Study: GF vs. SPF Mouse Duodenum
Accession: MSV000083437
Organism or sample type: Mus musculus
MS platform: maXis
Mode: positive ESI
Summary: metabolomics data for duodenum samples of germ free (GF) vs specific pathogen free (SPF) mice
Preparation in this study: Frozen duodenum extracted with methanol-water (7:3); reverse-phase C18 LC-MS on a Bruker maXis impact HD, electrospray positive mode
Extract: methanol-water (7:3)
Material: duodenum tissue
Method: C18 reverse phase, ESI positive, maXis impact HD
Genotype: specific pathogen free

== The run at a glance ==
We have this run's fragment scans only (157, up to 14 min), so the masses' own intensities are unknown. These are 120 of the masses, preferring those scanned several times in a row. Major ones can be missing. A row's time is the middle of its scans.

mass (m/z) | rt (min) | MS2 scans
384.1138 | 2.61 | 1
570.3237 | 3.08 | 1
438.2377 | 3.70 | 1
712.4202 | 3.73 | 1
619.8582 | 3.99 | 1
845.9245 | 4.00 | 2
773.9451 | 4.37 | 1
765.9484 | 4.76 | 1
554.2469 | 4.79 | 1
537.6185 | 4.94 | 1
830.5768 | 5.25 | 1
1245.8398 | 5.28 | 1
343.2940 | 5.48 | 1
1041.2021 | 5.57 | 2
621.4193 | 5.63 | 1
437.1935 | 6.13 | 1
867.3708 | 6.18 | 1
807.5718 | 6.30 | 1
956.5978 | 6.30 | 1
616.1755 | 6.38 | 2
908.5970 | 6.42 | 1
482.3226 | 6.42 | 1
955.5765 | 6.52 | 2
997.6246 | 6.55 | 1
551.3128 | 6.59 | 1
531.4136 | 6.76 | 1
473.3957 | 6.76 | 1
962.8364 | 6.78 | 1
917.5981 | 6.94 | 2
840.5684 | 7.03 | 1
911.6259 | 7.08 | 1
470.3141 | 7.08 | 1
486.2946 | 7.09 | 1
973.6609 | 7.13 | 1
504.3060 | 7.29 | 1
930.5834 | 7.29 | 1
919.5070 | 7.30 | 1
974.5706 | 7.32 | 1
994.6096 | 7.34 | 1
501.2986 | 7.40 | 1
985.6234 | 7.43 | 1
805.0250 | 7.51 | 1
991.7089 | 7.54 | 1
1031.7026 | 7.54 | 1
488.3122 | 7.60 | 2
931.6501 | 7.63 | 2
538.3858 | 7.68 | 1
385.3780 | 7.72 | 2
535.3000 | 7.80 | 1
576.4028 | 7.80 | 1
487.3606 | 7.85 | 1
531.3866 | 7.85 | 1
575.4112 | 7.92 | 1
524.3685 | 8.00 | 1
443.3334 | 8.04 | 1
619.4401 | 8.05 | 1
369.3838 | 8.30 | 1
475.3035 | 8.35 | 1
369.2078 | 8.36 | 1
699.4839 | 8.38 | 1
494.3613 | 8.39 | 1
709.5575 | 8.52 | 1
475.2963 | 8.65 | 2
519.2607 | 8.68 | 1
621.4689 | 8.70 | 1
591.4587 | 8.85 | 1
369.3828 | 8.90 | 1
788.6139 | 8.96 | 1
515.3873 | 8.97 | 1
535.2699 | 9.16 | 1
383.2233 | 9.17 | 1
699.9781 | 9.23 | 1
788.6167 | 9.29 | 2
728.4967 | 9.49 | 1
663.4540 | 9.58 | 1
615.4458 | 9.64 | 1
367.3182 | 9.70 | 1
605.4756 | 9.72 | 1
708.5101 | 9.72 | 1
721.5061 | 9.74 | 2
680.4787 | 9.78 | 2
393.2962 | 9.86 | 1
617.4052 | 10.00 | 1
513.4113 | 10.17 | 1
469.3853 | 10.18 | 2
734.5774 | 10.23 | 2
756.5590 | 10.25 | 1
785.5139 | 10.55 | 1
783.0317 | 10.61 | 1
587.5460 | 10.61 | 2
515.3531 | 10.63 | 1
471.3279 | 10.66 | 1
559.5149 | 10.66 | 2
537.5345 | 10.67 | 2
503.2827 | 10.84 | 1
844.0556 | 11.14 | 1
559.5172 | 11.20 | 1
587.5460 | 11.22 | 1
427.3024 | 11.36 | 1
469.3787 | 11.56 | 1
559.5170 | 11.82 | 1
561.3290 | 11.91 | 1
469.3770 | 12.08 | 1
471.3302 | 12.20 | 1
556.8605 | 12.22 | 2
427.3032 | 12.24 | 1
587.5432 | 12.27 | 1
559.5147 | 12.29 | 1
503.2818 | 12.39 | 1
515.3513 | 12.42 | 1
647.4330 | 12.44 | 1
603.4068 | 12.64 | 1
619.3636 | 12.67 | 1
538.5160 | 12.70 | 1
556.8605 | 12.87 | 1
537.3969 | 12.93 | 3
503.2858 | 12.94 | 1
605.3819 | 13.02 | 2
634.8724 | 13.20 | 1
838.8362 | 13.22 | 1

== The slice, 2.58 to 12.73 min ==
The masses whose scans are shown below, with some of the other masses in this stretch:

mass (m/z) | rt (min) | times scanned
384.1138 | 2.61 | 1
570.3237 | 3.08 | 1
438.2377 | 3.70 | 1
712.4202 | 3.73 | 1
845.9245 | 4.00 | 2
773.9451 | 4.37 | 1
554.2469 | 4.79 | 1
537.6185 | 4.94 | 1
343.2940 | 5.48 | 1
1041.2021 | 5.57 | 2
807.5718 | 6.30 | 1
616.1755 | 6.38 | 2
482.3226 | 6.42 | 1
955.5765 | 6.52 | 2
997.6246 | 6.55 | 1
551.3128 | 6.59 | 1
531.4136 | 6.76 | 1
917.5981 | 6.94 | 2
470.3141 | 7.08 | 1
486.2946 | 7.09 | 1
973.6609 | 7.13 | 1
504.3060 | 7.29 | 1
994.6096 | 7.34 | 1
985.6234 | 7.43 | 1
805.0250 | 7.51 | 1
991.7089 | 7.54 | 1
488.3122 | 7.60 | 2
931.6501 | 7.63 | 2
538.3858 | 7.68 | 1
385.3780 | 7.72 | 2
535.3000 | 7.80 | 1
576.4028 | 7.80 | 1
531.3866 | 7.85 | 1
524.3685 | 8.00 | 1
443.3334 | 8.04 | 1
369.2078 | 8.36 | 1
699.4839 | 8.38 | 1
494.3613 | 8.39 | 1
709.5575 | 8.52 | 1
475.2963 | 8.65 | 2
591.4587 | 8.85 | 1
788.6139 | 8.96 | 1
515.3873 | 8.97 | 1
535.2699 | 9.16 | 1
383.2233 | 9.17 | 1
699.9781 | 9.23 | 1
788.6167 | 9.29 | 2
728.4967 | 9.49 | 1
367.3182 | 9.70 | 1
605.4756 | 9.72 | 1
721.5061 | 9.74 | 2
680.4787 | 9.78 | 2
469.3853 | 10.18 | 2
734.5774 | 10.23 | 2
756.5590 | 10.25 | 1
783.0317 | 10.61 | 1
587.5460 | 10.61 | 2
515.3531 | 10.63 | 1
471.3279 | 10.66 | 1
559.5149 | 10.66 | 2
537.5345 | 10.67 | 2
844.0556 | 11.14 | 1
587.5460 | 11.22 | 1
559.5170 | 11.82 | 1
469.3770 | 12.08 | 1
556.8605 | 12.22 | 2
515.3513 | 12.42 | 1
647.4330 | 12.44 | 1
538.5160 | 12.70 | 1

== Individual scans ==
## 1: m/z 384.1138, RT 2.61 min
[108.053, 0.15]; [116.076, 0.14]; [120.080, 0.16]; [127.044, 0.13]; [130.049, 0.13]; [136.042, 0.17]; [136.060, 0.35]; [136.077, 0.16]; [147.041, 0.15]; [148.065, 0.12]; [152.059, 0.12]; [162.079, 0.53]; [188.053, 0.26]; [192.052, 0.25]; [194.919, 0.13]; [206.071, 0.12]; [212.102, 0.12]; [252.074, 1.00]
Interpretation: Tentatively S-N6-succinyladenosine, O=C(O)CC(Nc1ncnc2c1ncn2C1OC(CO)C(O)C1O)C(=O)O (C14H17N5O8, [M+H]+).
Possible structures for C14H17N5O8 [M+H]+ (probability): S-N6-succinyladenosine, O=C(O)CC(Nc1ncnc2c1ncn2C1OC(CO)C(O)C1O)C(=O)O: 54%; none of these: 46%
Peak formulas, by exact mass: 120.080 C8H10N+; 136.060 C4H10NO4+; 136.077 C8H10NO+; 152.059 C7H8N2O2+•; 162.079 C9H10N2O+•; 192.052 C7H6N5O2+; 206.071 C13H8N3+; 212.102 C9H14N3O3+

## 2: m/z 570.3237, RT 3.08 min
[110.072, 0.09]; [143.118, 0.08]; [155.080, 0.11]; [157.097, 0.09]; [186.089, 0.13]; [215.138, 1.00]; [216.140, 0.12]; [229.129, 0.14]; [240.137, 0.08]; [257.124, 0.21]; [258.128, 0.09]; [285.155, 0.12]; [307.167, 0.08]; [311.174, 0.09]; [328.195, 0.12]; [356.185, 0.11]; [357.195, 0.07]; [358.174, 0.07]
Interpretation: Tentative composition C25H44N7O8+.
Peak formulas, by exact mass: 143.118 C7H15N2O+; 155.080 C5H9N5O+•; 157.097 C7H13N2O2+; 229.129 C9H17N4O3+; 257.124 C10H17N4O4+; 307.167 C17H19N6+; 328.195 C9H26N7O6+

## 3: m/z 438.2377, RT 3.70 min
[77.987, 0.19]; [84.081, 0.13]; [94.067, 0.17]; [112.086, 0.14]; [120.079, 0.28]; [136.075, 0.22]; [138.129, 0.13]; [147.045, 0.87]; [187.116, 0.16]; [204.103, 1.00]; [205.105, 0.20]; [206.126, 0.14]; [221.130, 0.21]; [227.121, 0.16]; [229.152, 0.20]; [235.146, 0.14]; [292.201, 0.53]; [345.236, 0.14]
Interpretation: Tentatively Dicoumaroyl Spermidine, O=C(C=Cc1ccc(O)cc1)NCCCCNCCCNC(=O)C=Cc1ccc(O)cc1 (C25H31N3O4, [M+H]+).

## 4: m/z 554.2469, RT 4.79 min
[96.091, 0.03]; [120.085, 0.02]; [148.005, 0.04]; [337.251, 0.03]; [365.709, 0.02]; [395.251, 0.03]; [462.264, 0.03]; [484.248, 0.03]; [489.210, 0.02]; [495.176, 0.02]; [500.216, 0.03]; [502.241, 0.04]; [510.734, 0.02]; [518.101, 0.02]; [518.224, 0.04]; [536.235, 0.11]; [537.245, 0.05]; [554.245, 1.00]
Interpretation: Precursor loses 3 H2O to 500.216. Formula: undetermined. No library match.

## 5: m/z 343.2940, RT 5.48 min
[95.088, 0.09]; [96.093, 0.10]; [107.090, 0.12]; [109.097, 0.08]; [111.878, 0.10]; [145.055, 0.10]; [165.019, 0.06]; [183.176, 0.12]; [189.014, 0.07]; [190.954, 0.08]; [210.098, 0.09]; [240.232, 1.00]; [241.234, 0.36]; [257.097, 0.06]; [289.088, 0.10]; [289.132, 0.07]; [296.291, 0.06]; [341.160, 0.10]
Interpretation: The ion is C19H39N2O3+. Class: Carboxylic acids and derivatives. A better scan would help confirm this.
Peak formulas, by exact mass: 240.232 C15H30NO+

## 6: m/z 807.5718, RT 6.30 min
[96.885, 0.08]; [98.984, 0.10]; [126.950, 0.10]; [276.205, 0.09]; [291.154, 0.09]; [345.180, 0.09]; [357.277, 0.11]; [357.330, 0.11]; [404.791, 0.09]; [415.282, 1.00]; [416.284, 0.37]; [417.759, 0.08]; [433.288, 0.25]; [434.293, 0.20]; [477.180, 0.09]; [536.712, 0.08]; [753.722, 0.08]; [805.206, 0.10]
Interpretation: Tentative composition C48H80NaO8+.
Peak formulas, by exact mass: 357.277 C22H38NaO2+; 415.282 C24H40NaO4+

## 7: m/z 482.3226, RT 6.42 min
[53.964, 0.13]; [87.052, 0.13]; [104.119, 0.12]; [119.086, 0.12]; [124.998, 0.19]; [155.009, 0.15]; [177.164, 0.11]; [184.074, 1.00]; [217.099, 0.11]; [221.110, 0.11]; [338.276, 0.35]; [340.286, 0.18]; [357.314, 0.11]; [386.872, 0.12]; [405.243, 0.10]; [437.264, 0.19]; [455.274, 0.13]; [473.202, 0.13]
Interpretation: Precursor loses C2H7N to 437.264. Fragments with one fitting formula: 119.086 C9H11+. Formula: undetermined. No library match.

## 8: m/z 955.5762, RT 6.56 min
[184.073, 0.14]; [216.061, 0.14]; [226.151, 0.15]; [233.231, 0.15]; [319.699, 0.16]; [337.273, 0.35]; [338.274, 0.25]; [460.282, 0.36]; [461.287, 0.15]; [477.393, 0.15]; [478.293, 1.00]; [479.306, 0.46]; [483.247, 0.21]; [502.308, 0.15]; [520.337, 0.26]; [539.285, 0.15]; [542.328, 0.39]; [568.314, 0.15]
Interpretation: Tentative composition C46H89N2O14P2+. A better scan would help confirm this.
Peak formulas, by exact mass: 184.073 C5H15NO4P+; 337.273 C21H37O3+; 460.282 C23H43NO6P+; 477.393 C30H53O4+

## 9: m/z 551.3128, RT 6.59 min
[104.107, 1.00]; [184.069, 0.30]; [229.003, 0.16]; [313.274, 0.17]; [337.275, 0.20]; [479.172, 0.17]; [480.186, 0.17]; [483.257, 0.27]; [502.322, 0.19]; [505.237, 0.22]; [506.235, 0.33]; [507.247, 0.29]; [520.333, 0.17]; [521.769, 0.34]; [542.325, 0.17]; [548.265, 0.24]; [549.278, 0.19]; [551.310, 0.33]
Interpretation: Fragments with one fitting formula: 104.107 C5H14NO+. Commonly read as 104.107 (choline), though other structures fit. Formula: undetermined. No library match.

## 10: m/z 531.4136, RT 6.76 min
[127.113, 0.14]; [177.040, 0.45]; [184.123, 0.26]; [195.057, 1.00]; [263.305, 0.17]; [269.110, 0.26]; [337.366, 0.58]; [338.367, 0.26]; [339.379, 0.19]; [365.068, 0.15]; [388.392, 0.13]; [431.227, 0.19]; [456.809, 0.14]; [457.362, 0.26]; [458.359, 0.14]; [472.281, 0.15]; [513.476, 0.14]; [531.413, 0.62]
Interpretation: Formula: undetermined. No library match.

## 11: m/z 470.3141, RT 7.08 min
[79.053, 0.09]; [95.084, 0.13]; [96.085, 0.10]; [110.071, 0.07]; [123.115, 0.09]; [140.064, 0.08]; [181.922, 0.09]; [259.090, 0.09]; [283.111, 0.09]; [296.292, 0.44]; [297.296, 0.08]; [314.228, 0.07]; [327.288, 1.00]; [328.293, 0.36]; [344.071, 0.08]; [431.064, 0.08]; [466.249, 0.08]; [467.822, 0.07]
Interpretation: Fragments with one fitting formula: 110.071 C5H8N3+. Formula: undetermined. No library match.

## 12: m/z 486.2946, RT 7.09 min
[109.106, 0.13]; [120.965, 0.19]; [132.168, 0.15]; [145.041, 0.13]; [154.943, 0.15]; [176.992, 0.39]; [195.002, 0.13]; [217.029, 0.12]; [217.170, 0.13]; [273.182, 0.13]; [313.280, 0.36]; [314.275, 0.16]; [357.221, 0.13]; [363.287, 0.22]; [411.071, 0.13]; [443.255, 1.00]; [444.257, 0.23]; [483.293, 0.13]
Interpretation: Tentative composition C23H46NNaO6P+.

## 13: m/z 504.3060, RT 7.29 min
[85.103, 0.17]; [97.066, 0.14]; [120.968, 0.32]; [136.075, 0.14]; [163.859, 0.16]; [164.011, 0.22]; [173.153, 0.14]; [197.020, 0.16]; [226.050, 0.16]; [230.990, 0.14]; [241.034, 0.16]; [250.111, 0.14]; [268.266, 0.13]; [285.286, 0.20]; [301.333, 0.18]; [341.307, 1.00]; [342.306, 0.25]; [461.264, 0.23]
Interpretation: Tentative composition C23H48NNaO7P+.

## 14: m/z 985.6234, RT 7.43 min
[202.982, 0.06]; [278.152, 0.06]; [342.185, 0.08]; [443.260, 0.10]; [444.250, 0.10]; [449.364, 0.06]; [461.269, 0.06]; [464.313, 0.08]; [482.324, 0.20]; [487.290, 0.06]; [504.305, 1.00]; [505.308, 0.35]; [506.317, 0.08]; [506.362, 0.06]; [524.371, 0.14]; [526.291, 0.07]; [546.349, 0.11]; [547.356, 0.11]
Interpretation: Tentative composition C46H96N2NaO14P2+. A better scan would help confirm this.
Peak formulas, by exact mass: 342.185 C24H24NO+; 547.356 C25H52N2NaO9+

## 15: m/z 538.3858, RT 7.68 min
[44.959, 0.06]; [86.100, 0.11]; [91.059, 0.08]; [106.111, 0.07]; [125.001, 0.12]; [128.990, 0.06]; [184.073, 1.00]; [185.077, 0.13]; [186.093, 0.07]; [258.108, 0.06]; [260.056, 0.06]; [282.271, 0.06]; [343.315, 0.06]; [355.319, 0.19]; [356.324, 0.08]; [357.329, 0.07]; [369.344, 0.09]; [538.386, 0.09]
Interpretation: A weak lead: LPC 19:0 or its isomer PC O-19:0, C27H56NO7P, [M+H]+.
Peak formulas, by exact mass: 184.073 C5H15NO4P+; 355.319 C22H43O3+; 538.386 precursor

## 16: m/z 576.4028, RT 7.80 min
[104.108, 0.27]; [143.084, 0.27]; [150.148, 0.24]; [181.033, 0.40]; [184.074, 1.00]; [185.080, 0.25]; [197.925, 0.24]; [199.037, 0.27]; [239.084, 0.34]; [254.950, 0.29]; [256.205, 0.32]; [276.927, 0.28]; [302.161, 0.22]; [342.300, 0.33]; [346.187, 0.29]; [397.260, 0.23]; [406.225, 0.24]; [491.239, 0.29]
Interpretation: [M+H]+ of LPC 22:2, C30H58NO7P (rule-based lipid annotation).
Peak formulas, by exact mass: 104.108 C5H14NO+; 184.074 C5H15NO4P+; 199.037 C5H12O6P+; 239.084 C12H16O3P+; 256.205 C18H26N+; 342.300 C20H40NO3+

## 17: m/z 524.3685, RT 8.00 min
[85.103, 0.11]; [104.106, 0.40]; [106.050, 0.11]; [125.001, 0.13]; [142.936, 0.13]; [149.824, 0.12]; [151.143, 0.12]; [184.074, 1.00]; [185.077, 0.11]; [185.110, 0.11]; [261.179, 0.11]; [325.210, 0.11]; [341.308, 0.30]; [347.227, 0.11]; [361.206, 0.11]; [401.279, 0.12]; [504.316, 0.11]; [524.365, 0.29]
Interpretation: lysophosphatidylcholine; LPC 18:0; C26H54NO7P; [M+H]+.
Peak formulas, by exact mass: 104.106 C5H14NO+; 106.050 C3H8NO3+; 184.074 C5H15NO4P+; 341.308 C24H39N+•; 524.365 precursor

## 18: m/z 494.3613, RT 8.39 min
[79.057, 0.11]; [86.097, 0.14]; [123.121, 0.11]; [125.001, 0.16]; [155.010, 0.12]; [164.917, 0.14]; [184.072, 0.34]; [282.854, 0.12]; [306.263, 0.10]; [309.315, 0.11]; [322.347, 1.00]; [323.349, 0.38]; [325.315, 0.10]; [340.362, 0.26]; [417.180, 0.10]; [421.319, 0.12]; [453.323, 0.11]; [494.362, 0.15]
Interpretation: The ion is C25H53NO6P+.

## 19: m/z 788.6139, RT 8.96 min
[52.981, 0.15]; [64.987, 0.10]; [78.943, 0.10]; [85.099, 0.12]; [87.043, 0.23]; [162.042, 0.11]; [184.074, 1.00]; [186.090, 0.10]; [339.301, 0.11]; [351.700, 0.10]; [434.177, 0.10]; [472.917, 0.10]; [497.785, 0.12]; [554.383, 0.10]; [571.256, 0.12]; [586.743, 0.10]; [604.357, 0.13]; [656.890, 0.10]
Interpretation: phosphatidylcholine; PC 36:1; C44H86NO8P; [M+H]+. Sum composition; the individual chains are not resolved.
Peak formulas, by exact mass: 184.074 C5H15NO4P+; 554.383 C27H57NO8P+

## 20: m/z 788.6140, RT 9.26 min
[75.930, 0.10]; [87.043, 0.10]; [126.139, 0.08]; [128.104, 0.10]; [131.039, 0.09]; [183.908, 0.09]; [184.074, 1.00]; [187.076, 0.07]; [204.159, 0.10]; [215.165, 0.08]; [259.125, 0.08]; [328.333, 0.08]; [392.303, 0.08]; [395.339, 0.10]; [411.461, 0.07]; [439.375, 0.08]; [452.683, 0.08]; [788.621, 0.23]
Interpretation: Fragments are those of a phosphatidylcholine. Mass fits PC 36:1, C44H86NO8P, as [M+H]+.
Peak formulas, by exact mass: 87.043 C4H7O2+; 184.074 C5H15NO4P+; 187.076 C12H11O2+; 204.159 C10H22NO3+; 215.165 C12H23O3+; 788.621 precursor

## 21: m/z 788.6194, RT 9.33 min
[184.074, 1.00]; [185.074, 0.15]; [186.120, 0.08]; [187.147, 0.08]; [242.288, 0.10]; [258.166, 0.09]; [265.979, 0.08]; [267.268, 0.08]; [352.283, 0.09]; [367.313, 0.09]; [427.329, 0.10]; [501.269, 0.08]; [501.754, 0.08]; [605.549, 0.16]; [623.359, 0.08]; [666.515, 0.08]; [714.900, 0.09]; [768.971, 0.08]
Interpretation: PC 36:1, C44H86NO8P, [M+H]+; phosphatidylcholine by its class-specific fragments.
Peak formulas, by exact mass: 184.074 C5H15NO4P+; 267.268 C18H35O+; 605.549 C39H73O4+

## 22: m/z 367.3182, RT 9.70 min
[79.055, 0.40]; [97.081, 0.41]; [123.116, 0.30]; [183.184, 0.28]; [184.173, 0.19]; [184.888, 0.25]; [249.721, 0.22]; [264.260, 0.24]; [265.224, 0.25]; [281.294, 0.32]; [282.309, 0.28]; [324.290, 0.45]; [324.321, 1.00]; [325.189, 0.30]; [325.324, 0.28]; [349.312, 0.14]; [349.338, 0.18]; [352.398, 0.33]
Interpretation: Fragments with one fitting formula: 123.116 C9H15+, 79.055 C6H7+. Formula: undetermined. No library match.

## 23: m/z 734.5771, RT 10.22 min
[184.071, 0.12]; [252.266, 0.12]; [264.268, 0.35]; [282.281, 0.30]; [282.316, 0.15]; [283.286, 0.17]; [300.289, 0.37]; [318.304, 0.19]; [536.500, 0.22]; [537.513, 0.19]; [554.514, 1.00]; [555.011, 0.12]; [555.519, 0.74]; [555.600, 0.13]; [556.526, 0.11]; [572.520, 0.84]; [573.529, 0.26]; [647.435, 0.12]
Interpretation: Ion C40H80NO10+, likely [M+H]+ of C40H79NO10; structure open.

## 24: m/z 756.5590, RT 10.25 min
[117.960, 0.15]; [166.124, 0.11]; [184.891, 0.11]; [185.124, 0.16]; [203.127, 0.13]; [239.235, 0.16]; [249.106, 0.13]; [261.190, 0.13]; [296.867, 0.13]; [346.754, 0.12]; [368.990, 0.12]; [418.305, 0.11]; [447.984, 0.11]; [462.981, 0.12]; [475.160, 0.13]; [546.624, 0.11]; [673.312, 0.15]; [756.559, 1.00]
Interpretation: Appears at about the same time as scan 23, and the two masses fit one molecule, C40H79NO10, as [M+H]+ there and [M+Na]+ here. So this ion is probably C40H79NNaO10+.

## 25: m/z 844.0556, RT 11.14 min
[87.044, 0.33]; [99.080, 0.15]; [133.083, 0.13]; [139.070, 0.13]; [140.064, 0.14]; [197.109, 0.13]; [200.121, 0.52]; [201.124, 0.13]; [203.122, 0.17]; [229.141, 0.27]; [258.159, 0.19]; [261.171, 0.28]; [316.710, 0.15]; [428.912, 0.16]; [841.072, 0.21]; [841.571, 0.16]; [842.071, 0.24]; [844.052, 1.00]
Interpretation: Fragments with one fitting formula: 99.080 C6H11O+, 87.044 C4H7O2+. Formula: undetermined. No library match.

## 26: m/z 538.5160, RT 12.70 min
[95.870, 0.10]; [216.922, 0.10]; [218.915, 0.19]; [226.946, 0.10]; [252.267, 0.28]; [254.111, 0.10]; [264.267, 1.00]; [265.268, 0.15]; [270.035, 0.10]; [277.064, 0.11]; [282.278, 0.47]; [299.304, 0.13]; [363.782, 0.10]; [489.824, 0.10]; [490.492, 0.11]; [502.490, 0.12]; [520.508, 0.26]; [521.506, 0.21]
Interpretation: Fragments are those of a ceramide. Mass fits Cer 18:1;O2/16:0, C34H67NO3, as [M+H]+.
Peak formulas, by exact mass: 282.278 C18H36NO+; 520.508 C34H66NO2+

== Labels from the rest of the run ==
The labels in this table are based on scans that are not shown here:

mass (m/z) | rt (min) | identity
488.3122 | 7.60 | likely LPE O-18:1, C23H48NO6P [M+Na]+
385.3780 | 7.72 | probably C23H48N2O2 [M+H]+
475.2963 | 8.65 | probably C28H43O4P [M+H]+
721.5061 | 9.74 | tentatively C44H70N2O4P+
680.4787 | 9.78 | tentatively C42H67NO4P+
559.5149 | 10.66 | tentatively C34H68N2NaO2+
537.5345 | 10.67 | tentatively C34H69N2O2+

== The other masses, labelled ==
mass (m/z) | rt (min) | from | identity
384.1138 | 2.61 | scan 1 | tentatively S-N6-succinyladenosine, C14H17N5O8 [M+H]+
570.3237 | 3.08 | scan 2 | tentatively C25H44N7O8+
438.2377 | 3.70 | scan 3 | tentatively Dicoumaroyl Spermidine, C25H31N3O4 [M+H]+
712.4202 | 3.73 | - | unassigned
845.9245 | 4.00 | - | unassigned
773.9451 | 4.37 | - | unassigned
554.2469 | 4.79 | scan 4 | unassigned
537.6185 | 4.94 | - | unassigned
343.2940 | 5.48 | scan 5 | probably C19H39N2O3+
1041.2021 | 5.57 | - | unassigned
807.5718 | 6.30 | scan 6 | tentatively C48H80NaO8+
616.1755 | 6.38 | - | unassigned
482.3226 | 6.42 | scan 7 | unassigned
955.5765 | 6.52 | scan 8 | tentatively C46H89N2O14P2+
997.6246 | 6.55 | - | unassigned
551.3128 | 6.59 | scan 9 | unassigned
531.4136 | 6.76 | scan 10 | unassigned
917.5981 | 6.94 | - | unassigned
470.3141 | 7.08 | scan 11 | unassigned
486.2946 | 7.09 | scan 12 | tentatively C23H46NNaO6P+
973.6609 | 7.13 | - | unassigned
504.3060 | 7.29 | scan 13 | tentatively C23H48NNaO7P+
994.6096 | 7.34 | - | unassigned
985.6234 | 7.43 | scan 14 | tentatively C46H96N2NaO14P2+
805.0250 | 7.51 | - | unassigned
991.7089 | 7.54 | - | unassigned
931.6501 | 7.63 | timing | probably [2M+H]+ of the molecule that gives 488.3122 (likely LPE O-18:1)
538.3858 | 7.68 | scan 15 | tentatively LPC 19:0 or its isomer PC O-19:0, C27H56NO7P [M+H]+
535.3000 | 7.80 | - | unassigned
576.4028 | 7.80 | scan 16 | LPC 22:2, C30H58NO7P [M+H]+
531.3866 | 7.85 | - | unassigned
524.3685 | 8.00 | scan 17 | LPC 18:0, C26H54NO7P [M+H]+
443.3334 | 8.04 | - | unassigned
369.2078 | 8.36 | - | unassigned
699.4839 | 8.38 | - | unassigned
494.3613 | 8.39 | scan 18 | probably C25H53NO6P+
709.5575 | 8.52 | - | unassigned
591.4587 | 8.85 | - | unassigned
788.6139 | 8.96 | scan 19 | PC 36:1, C44H86NO8P [M+H]+
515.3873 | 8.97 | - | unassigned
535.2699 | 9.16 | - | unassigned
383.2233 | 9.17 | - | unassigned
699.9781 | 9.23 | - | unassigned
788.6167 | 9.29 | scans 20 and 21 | PC 36:1, C44H86NO8P [M+H]+
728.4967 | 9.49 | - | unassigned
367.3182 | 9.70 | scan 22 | unassigned
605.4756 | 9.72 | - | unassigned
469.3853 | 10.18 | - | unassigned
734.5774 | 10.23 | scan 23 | probably C40H79NO10 [M+H]+
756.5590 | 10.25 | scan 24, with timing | probably [M+Na]+ of the molecule that gives 734.5774 (C40H79NO10)
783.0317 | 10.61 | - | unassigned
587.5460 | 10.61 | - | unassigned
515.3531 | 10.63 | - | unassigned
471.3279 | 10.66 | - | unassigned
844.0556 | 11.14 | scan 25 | unassigned
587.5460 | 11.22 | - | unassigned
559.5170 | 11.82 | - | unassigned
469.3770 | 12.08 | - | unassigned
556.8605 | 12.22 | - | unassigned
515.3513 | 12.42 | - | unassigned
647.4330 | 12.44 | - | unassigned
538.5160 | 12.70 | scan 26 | Cer 18:1;O2/16:0, C34H67NO3 [M+H]+

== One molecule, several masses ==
- At 7.60 min, 2 masses probably come from one molecule, likely LPE O-18:1 (C23H48NO6P): 488.3122 [M+Na]+ and 931.6501 [2M+H]+.
- At 10.23 min, 2 masses probably come from one molecule, C40H79NO10: 734.5774 [M+H]+ and 756.5590 [M+Na]+.